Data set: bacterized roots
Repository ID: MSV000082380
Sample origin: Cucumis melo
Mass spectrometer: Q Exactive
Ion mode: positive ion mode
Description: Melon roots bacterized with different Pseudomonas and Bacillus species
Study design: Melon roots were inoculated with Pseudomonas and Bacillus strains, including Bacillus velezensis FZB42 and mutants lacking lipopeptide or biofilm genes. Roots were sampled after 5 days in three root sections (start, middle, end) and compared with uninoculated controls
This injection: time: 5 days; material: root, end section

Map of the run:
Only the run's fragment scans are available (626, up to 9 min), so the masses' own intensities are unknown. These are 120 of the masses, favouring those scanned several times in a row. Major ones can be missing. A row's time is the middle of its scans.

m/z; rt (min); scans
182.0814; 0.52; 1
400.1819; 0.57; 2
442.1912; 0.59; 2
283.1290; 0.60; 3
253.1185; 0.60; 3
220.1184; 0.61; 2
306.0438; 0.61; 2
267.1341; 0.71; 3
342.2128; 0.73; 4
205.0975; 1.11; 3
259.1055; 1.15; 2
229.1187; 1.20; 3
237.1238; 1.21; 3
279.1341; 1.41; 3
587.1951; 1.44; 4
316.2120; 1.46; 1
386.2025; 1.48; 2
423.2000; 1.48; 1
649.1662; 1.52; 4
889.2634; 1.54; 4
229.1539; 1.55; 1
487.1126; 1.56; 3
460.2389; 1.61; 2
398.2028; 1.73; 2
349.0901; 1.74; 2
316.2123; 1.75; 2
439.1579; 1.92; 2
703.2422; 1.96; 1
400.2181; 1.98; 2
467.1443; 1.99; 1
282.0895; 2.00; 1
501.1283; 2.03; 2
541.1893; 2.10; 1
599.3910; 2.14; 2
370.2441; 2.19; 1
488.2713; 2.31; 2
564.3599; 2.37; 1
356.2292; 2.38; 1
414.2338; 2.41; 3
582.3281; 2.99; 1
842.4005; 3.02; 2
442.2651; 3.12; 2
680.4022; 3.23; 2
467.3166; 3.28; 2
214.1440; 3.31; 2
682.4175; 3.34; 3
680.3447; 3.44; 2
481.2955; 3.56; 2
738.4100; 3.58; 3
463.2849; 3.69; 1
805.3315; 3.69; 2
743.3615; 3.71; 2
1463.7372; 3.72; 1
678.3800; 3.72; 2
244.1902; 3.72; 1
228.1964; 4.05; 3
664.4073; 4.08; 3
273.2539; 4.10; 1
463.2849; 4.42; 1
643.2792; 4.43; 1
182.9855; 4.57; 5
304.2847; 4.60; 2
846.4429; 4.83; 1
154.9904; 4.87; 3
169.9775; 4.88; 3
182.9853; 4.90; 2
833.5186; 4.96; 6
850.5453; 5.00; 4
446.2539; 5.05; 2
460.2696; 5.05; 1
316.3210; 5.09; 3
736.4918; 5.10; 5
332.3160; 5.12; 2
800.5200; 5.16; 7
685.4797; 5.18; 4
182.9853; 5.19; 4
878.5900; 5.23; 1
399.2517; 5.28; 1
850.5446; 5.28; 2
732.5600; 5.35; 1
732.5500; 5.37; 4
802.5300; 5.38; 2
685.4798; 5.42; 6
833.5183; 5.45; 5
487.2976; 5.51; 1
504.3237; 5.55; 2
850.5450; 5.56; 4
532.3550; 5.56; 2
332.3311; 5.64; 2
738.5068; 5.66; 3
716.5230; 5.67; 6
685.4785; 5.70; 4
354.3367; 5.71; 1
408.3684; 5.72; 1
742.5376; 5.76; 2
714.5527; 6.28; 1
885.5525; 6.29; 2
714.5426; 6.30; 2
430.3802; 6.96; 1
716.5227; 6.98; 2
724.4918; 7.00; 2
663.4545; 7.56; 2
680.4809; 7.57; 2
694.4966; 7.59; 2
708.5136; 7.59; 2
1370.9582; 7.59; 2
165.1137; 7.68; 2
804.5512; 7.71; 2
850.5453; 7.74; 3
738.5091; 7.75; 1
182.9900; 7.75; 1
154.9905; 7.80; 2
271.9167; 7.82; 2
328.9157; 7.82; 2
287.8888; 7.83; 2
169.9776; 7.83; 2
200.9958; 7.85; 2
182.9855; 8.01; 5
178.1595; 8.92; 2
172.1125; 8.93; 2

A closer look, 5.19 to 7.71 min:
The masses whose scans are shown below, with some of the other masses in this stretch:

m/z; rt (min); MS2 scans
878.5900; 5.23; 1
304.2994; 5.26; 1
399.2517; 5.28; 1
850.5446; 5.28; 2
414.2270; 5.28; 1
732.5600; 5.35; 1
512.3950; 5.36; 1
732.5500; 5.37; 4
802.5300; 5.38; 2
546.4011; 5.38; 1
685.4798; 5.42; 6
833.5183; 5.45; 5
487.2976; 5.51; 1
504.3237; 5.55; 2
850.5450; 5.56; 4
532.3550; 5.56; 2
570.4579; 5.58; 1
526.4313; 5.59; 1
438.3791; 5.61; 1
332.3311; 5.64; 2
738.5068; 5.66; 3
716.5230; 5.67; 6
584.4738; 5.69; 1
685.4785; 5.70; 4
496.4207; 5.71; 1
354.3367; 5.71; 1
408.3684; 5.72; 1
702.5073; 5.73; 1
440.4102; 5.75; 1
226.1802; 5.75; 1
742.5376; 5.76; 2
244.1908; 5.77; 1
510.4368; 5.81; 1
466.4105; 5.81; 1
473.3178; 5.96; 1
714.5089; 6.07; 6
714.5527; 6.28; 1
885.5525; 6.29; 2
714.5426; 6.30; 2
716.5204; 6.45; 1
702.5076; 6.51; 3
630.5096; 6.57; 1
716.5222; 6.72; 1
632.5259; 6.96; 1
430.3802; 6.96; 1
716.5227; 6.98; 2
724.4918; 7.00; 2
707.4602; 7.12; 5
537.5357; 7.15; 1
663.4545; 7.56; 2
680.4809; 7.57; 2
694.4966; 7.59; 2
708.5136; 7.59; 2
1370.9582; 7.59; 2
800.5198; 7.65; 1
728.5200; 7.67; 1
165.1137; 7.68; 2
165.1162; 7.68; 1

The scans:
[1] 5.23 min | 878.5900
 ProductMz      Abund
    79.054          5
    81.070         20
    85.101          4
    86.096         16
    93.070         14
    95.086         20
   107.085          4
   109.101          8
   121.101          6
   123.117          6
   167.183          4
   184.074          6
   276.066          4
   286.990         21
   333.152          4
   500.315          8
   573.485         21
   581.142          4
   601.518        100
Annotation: By mass alone: 123.117 C9H15+, 121.101 C9H13+, 109.101 C8H13+, 95.086 C7H11+, 93.070 C7H9+, 86.096 C5H12N+, 81.070 C6H9+, 79.054 C6H7+.

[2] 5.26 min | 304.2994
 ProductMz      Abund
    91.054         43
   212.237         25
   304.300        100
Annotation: [M]+ of C21H38N: Benzododecinium, CCCCCCCCCCCC[N+](C)(C)Cc1ccccc1, or an isomer much like it.
Peak assignments:
  91.054 = C7H7+
  212.237 = C14H30N+
  304.300 = C21H38N+ (precursor)

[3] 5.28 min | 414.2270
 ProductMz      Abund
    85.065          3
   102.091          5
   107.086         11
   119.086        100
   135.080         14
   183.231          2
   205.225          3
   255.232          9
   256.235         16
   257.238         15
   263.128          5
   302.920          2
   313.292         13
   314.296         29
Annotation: Best ion formula, uncertain: C24H32NO5+.
Peak assignments:
  107.086 = C8H11+
  119.086 = C9H11+
  135.080 = C9H11O+
  263.128 = C15H19O4+

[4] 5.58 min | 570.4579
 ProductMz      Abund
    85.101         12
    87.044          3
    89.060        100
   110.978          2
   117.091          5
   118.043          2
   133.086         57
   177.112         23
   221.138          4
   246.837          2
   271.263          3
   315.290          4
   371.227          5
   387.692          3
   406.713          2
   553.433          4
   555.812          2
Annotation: Level 3: related to the [M+NH4]+ ion of Polidocanol, CCCCCCCCCCCCOCCOCCOCCOCCOCCOCCOCCOCCOCCO, with -CH2O (-30.0106 Da). Ion C29H64NO9+, neutral C29H60O9. Treat the relationship as a lead only.
Peak assignments:
  85.101 = C6H13+
  87.044 = C4H7O2+
  89.060 = C4H9O2+
  117.091 = C6H13O2+
  133.086 = C6H13O3+
  177.112 = C8H17O4+
  221.138 = C10H21O5+
  271.263 = C17H35O2+
  371.227 = C16H35O9+
  553.433 = C29H61O9+

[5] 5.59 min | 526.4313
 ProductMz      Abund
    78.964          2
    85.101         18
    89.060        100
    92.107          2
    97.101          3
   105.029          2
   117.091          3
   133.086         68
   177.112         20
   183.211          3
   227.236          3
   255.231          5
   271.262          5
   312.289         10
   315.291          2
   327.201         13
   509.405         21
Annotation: Likely formula C27H56O8 ([M+NH4]+, ion C27H60NO8+). Likely class: Organooxygen compounds.
Peak assignments:
  85.101 = C6H13+
  255.231 = C16H31O2+
  327.201 = C14H31O8+
  509.405 = C27H57O8+
Possible structures for C27H56O8 [M+NH4]+ (probability):
  CCCCCCCCCCCCCOCCOCCOCCOCCOCCOCCOCCO, p=0.19
  CCCCCCCCCCCC(C)OCCOCCOCCOCCOCCOCCOCCO (in silico), p=0.10
  none of these, p=0.71

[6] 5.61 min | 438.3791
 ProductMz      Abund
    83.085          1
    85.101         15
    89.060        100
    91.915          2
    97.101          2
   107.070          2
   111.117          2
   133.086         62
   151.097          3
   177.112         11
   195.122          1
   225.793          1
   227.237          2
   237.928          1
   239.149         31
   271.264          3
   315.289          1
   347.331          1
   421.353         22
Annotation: Likely formula C23H48O6 ([M+NH4]+, ion C23H52NO6+).
Peak assignments:
  85.101 = C6H13+
  239.149 = C10H23O6+
  421.353 = C23H49O6+

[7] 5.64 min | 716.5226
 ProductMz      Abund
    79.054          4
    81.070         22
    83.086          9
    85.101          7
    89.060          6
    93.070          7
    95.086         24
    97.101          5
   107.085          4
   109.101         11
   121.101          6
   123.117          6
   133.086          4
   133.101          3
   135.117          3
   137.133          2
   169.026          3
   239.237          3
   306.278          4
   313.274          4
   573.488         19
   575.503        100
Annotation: Level 3: PE 34:2 | C39H74NO8P | [M+H]+. Sum composition; the individual chains are not resolved.
Peak assignments:
  79.054 = C6H7+
  81.070 = C6H9+
  83.086 = C6H11+
  85.101 = C6H13+
  93.070 = C7H9+
  95.086 = C7H11+
  97.101 = C7H13+
  109.101 = C8H13+
  121.101 = C9H13+
  123.117 = C9H15+
  573.488 = C37H65O4+
  575.503 = C37H67O4+

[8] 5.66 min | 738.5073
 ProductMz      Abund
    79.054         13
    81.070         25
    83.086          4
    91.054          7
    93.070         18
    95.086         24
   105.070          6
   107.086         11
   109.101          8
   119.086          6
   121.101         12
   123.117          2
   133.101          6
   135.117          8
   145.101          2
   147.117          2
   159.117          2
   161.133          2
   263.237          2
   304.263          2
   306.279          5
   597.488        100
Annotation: Comes out with scan 7, and the two masses fit one molecule, C39H74NO8P, as [M+H]+ there and [M+Na]+ here. Without that clue: Level 3: PE 36:5 | C41H72NO8P | [M+H]+. Sum composition; the individual chains are not resolved.
Peak assignments:
  79.054 = C6H7+
  81.070 = C6H9+
  91.054 = C7H7+
  93.070 = C7H9+
  95.086 = C7H11+
  105.070 = C8H9+
  107.086 = C8H11+
  109.101 = C8H13+
  119.086 = C9H11+
  121.101 = C9H13+
  133.101 = C10H13+
  135.117 = C10H15+
  306.279 = C20H36NO+
  597.488 = C39H65O4+

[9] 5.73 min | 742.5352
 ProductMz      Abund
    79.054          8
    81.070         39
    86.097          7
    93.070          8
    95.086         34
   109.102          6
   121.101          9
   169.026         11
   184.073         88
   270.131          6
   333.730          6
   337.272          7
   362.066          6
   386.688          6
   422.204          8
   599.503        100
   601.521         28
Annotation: The ion is C41H77NO8P+. Likely class: Glycerophospholipids.
Peak assignments:
  79.054 = C6H7+
  81.070 = C6H9+
  86.097 = C5H12N+
  93.070 = C7H9+
  95.086 = C7H11+
  109.102 = C8H13+
  121.101 = C9H13+
  169.026 = C4H10O5P+
  184.073 = C5H15NO4P+
  599.503 = C39H67O4+
  601.521 = C39H69O4+

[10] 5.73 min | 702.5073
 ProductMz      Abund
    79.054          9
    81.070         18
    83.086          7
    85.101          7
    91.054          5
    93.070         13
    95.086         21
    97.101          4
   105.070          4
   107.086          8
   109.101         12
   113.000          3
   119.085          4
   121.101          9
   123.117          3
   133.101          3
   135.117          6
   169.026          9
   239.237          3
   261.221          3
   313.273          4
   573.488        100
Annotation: The ion is C38H73NO8P+. Likely class: Glycerophospholipids.
Peak assignments:
  79.054 = C6H7+
  81.070 = C6H9+
  83.086 = C6H11+
  85.101 = C6H13+
  91.054 = C7H7+
  93.070 = C7H9+
  95.086 = C7H11+
  105.070 = C8H9+
  107.086 = C8H11+
  109.101 = C8H13+
  119.085 = C9H11+
  121.101 = C9H13+
  135.117 = C10H15+
  169.026 = C4H10O5P+
  573.488 = C37H65O4+

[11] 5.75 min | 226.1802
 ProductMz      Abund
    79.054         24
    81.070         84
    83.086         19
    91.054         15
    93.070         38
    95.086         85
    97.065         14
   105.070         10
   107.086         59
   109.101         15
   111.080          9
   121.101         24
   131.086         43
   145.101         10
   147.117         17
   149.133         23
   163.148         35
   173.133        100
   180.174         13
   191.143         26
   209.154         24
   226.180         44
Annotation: Level 3: related to the [M+H-H2O]+ ion of Brassylic acid, O=C(O)CCCCCCCCCCCC(=O)O, with +HN -O (-0.9840 Da). Ion formula C13H24NO2+. Probably O replaced by NH (such as acid to amide); the site is not known. The scaffold is a hypothesis.
Peak assignments:
  79.054 = C6H7+
  81.070 = C6H9+
  83.086 = C6H11+
  91.054 = C7H7+
  93.070 = C7H9+
  95.086 = C7H11+
  97.065 = C6H9O+
  105.070 = C8H9+
  107.086 = C8H11+
  109.101 = C8H13+
  111.080 = C7H11O+
  121.101 = C9H13+
  131.086 = C10H11+
  145.101 = C11H13+
  147.117 = C11H15+
  149.133 = C11H17+
  163.148 = C12H19+
  173.133 = C13H17+
  180.174 = C12H22N+
  191.143 = C13H19O+
  209.154 = C13H21O2+
  226.180 = C13H24NO2+ (precursor)

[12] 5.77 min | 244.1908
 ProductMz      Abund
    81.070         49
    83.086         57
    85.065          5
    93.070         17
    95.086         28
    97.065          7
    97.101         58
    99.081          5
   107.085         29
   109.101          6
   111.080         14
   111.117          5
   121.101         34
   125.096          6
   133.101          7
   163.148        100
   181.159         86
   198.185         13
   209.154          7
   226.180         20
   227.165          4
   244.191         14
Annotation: The ion is C13H26NO3+.
Peak assignments:
  81.070 = C6H9+
  83.086 = C6H11+
  85.065 = C5H9O+
  93.070 = C7H9+
  95.086 = C7H11+
  97.065 = C6H9O+
  97.101 = C7H13+
  99.081 = C6H11O+
  107.085 = C8H11+
  109.101 = C8H13+
  111.080 = C7H11O+
  111.117 = C8H15+
  121.101 = C9H13+
  125.096 = C8H13O+
  133.101 = C10H13+
  163.148 = C12H19+
  181.159 = C12H21O+
  198.185 = C12H24NO+
  209.154 = C13H21O2+
  226.180 = C13H24NO2+
  227.165 = C13H23O3+
  244.191 = C13H26NO3+ (precursor)

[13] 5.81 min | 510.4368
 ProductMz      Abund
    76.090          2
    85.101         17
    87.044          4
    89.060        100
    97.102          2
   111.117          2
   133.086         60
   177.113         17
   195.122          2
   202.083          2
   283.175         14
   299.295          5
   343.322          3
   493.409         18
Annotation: Likely formula C27H56O7 ([M+NH4]+, ion C27H60NO7+). Likely class: Organooxygen compounds.
Peak assignments:
  85.101 = C6H13+
  283.175 = C12H27O7+
  493.409 = C27H57O7+
Possible structures for C27H56O7 [M+NH4]+ (probability):
  CCCCCCCCCCCCCCCOCCOCCOCCOCCOCCOCCO, p=0.50
  none of these, p=0.50

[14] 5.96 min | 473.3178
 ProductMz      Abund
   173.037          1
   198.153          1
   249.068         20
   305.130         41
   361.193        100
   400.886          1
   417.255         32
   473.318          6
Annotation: Likely formula C29H45O3P ([M+H]+, ion C29H46O3P+). Likely class: Benzene and substituted derivatives.
Peak assignments:
  249.068 = C13H14O3P+
  305.130 = C17H22O3P+
  361.193 = C21H30O3P+
  417.255 = C25H38O3P+
  473.318 = C29H46O3P+ (precursor)
Possible structures for C29H45O3P [M+H]+ (probability):
  CC(C)(C)c1ccc(OP(C)(=O)Oc2ccc(C(C)(C)C)cc2C(C)(C)C)c(C(C)(C)C)c1, p=0.25
  bis(2,4-ditert-butylphenyl) methyl phosphite, COP(Oc1ccc(C(C)(C)C)cc1C(C)(C)C)Oc1ccc(C(C)(C)C)cc1C(C)(C)C, p=0.14
  Cc1cc(C(C)(C)C)c(OP(O)Oc2ccc(C(C)(C)C)cc2C(C)(C)C)c(C(C)(C)C)c1, p=0.11
  none of these, p=0.50

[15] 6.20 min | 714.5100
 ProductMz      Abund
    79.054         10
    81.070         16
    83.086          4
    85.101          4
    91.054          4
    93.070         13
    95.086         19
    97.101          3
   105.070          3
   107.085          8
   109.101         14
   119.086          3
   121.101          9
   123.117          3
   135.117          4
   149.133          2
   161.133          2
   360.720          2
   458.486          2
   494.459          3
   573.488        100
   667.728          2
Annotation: phosphatidylethanolamine; PE 34:3; C39H72NO8P; [M+H]+. Only the total of carbons and double bonds is known.
Peak assignments:
  79.054 = C6H7+
  81.070 = C6H9+
  83.086 = C6H11+
  93.070 = C7H9+
  95.086 = C7H11+
  107.085 = C8H11+
  109.101 = C8H13+
  121.101 = C9H13+
  135.117 = C10H15+
  573.488 = C37H65O4+

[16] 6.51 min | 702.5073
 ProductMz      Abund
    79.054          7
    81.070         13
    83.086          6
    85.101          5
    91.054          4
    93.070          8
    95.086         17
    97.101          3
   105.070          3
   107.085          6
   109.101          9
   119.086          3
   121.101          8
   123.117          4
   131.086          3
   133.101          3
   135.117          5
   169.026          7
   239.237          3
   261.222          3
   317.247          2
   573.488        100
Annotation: The ion is C38H73NO8P+.
Peak assignments:
  79.054 = C6H7+
  81.070 = C6H9+
  83.086 = C6H11+
  85.101 = C6H13+
  93.070 = C7H9+
  95.086 = C7H11+
  107.085 = C8H11+
  109.101 = C8H13+
  121.101 = C9H13+
  135.117 = C10H15+
  169.026 = C4H10O5P+
  573.488 = C37H65O4+

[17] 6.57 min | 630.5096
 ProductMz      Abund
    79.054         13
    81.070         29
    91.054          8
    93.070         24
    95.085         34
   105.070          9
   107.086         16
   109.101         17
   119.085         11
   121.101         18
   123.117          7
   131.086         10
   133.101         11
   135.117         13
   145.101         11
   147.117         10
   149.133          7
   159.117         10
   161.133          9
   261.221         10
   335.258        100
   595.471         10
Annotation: Fragments are those of a diacylglycerol. Mass fits DG 18:3_18:3, C39H64O5, as [M+NH4]+. Double-bond positions are not determined.
Peak assignments:
  79.054 = C6H7+
  81.070 = C6H9+
  91.054 = C7H7+
  93.070 = C7H9+
  95.085 = C7H11+
  105.070 = C8H9+
  107.086 = C8H11+
  109.101 = C8H13+
  119.085 = C9H11+
  121.101 = C9H13+
  123.117 = C9H15+
  131.086 = C10H11+
  133.101 = C10H13+
  135.117 = C10H15+
  145.101 = C11H13+
  147.117 = C11H15+
  149.133 = C11H17+
  159.117 = C12H15+
  161.133 = C12H17+
  261.221 = C18H29O+
  335.258 = C21H35O3+
  595.471 = C39H63O4+

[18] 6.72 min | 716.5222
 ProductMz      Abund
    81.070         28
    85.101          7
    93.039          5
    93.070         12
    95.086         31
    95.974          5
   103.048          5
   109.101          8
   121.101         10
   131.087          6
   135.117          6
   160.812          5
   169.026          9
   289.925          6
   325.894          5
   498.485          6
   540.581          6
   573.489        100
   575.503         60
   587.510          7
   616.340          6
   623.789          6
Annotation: The ion is C39H75NO8P+. Likely class: Glycerophospholipids.
Peak assignments:
  81.070 = C6H9+
  85.101 = C6H13+
  93.070 = C7H9+
  95.086 = C7H11+
  109.101 = C8H13+
  121.101 = C9H13+
  135.117 = C10H15+
  169.026 = C4H10O5P+
  573.489 = C37H65O4+
  575.503 = C37H67O4+

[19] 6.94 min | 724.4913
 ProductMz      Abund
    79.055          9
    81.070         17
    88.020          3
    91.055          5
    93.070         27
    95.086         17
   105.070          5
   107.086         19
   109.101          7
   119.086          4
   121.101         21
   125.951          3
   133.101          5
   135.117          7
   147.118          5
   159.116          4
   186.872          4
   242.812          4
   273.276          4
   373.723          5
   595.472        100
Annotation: The ion is C38H72NNaO8P+. This ion alone may not settle the call.
Peak assignments:
  79.055 = C6H7+
  81.070 = C6H9+
  91.055 = C7H7+
  93.070 = C7H9+
  95.086 = C7H11+
  105.070 = C8H9+
  107.086 = C8H11+
  109.101 = C8H13+
  119.086 = C9H11+
  121.101 = C9H13+
  133.101 = C10H13+
  135.117 = C10H15+
  159.116 = C12H15+

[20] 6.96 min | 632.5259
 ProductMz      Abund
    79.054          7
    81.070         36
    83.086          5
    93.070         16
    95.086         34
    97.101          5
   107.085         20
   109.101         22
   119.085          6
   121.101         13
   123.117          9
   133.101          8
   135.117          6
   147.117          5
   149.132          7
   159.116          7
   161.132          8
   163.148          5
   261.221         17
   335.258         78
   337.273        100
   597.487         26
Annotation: [M+NH4]+ of DG 18:2_18:3, C39H66O5 (rule-based lipid annotation). Double-bond positions are not determined.
Peak assignments:
  79.054 = C6H7+
  81.070 = C6H9+
  83.086 = C6H11+
  93.070 = C7H9+
  95.086 = C7H11+
  97.101 = C7H13+
  107.085 = C8H11+
  109.101 = C8H13+
  119.085 = C9H11+
  121.101 = C9H13+
  123.117 = C9H15+
  133.101 = C10H13+
  135.117 = C10H15+
  147.117 = C11H15+
  149.132 = C11H17+
  159.116 = C12H15+
  161.132 = C12H17+
  163.148 = C12H19+
  261.221 = C18H29O+
  335.258 = C21H35O3+
  337.273 = C21H37O3+
  597.487 = C39H65O4+

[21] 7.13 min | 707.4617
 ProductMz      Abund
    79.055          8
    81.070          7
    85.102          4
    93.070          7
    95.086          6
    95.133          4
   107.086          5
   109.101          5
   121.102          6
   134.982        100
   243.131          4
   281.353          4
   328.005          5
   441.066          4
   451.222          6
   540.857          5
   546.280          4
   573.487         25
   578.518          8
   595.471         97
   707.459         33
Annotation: Likely formula C38H69O8P ([M+Na]+, ion C38H69NaO8P+). Likely class: Glycerophospholipids.
Peak assignments:
  79.055 = C6H7+
  81.070 = C6H9+
  85.102 = C6H13+
  93.070 = C7H9+
  95.086 = C7H11+
  107.086 = C8H11+
  109.101 = C8H13+
  121.102 = C9H13+
  134.982 = CH5NaO4P+
  451.222 = C22H37NaO6P+
  707.459 = C38H69NaO8P+ (precursor)

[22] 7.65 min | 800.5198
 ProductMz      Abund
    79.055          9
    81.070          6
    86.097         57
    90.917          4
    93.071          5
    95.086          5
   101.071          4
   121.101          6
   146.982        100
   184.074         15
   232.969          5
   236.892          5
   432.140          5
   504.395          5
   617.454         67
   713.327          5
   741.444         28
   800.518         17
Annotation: Likely formula C44H76NO8P ([M+Na]+, ion C44H76NNaO8P+).
Peak assignments:
  79.055 = C6H7+
  81.070 = C6H9+
  86.097 = C5H12N+
  93.071 = C7H9+
  95.086 = C7H11+
  121.101 = C9H13+
  146.982 = C2H5NaO4P+
  741.444 = C41H67NaO8P+
  800.518 = C44H76NNaO8P+ (precursor)

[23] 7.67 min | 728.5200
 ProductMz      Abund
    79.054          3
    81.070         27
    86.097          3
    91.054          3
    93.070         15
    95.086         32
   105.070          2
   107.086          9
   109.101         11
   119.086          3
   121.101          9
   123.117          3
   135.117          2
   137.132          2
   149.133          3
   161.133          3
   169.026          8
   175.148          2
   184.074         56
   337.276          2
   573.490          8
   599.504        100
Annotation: phosphatidylcholine; PC 32:3; C40H74NO8P; [M+H]+.
Peak assignments:
  81.070 = C6H9+
  93.070 = C7H9+
  95.086 = C7H11+
  107.086 = C8H11+
  109.101 = C8H13+
  121.101 = C9H13+
  169.026 = C4H10O5P+
  184.074 = C5H15NO4P+
  573.490 = C37H65O4+
  599.504 = C39H67O4+

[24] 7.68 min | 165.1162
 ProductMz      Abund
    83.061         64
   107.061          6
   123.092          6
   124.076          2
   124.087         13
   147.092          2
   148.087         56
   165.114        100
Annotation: The ion is C8H13N4+.
Peak assignments:
  83.061 = C4H7N2+
  107.061 = C6H7N2+
  123.092 = C7H11N2+
  124.087 = C6H10N3+
  148.087 = C8H10N3+
  165.114 = C8H13N4+ (precursor)

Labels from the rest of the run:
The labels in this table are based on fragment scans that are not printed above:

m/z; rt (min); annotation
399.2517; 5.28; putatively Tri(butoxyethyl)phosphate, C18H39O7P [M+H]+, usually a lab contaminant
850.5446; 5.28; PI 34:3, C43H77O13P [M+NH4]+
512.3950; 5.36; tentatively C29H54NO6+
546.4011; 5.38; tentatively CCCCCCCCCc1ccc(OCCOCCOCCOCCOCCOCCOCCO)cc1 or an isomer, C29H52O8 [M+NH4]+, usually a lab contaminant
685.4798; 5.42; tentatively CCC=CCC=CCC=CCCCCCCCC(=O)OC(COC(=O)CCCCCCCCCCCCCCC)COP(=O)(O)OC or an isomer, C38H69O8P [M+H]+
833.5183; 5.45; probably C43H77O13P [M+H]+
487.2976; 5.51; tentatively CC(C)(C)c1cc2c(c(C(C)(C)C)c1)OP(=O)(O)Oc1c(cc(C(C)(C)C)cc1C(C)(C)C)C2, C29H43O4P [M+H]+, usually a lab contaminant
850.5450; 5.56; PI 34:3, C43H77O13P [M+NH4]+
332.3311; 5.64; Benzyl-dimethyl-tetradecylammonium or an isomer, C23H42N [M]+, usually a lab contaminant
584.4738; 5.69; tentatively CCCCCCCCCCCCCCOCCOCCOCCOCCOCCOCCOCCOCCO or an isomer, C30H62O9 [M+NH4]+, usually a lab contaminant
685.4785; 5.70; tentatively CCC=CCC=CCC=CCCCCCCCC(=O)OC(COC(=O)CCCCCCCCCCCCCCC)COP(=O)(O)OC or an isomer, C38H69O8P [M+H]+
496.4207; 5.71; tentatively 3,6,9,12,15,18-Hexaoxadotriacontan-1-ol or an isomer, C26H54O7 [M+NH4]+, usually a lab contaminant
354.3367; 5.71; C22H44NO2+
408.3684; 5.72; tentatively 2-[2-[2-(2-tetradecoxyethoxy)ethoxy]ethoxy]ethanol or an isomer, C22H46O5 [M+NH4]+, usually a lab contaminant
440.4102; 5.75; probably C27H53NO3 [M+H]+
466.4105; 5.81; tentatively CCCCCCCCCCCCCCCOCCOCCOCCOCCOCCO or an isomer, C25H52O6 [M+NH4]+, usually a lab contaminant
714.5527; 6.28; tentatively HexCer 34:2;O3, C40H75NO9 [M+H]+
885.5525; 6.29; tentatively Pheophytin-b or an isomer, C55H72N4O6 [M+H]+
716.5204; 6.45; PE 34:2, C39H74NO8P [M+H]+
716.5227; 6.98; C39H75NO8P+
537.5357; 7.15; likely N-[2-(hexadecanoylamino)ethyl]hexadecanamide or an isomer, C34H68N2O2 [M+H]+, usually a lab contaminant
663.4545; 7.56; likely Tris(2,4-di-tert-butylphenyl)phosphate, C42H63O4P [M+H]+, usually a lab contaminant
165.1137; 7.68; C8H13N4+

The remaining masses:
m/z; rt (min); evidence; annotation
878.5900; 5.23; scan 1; unknown
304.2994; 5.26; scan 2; Benzododecinium or an isomer, C21H38N [M]+, usually a lab contaminant
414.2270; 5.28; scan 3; tentatively C24H32NO5+
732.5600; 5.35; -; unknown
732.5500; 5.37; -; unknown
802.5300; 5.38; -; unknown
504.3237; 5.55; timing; probably [M+NH4]+ of the molecule that gives 487.2976 (C29H43O4P), usually a lab contaminant
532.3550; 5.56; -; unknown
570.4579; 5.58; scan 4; probably C29H60O9 [M+NH4]+
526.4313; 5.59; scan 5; probably C27H56O8 [M+NH4]+
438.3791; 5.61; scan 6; probably C23H48O6 [M+NH4]+
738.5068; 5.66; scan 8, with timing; PE 36:5, C41H72NO8P [M+H]+, though it may just be [M+Na]+ of the molecule that gives 716.5230 (PE 34:2)
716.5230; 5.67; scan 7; PE 34:2, C39H74NO8P [M+H]+
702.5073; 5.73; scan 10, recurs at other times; C38H73NO8P+ (perhaps background, or a peak's tail)
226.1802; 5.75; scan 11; C13H24NO2+
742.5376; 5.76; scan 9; C41H77NO8P+
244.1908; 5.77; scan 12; C13H26NO3+
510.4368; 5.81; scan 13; probably C27H56O7 [M+NH4]+
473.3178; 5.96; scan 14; probably C29H45O3P [M+H]+
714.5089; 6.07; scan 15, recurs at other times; PE 34:3, C39H72NO8P [M+H]+ (perhaps background, or a peak's tail)
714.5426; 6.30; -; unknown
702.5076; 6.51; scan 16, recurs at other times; C38H73NO8P+ (perhaps background, or a peak's tail)
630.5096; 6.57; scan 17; DG 18:3_18:3, C39H64O5 [M+NH4]+
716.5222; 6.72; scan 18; C39H75NO8P+
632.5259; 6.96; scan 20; DG 18:2_18:3, C39H66O5 [M+NH4]+
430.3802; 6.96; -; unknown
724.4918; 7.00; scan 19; probably C38H72NNaO8P+
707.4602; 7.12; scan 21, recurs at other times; probably C38H69O8P [M+Na]+ (perhaps background, or a peak's tail)
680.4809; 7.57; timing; probably [M+NH4]+ of the molecule that gives 663.4545 (likely Tris(2,4-di-tert-butylphenyl)phosphate), usually a lab contaminant
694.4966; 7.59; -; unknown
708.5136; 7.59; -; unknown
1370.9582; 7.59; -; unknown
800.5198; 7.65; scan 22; probably C44H76NO8P [M+Na]+
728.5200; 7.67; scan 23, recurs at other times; PC 32:3, C40H74NO8P [M+H]+ (perhaps background, or a peak's tail)
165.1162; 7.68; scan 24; C8H13N4+

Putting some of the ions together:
- At 5.51 min, 2 masses probably come from one molecule, tentatively CC(C)(C)c1cc2c(c(C(C)(C)C)c1)OP(=O)(O)Oc1c(cc(C(C)(C)C)cc1C(C)(C)C)C2 (C29H43O4P), usually a lab contaminant: 487.2976 [M+H]+ and 504.3237 [M+NH4]+.
- At 7.56 min, 2 masses probably come from one molecule, likely Tris(2,4-di-tert-butylphenyl)phosphate (C42H63O4P), usually a lab contaminant: 663.4545 [M+H]+ and 680.4809 [M+NH4]+.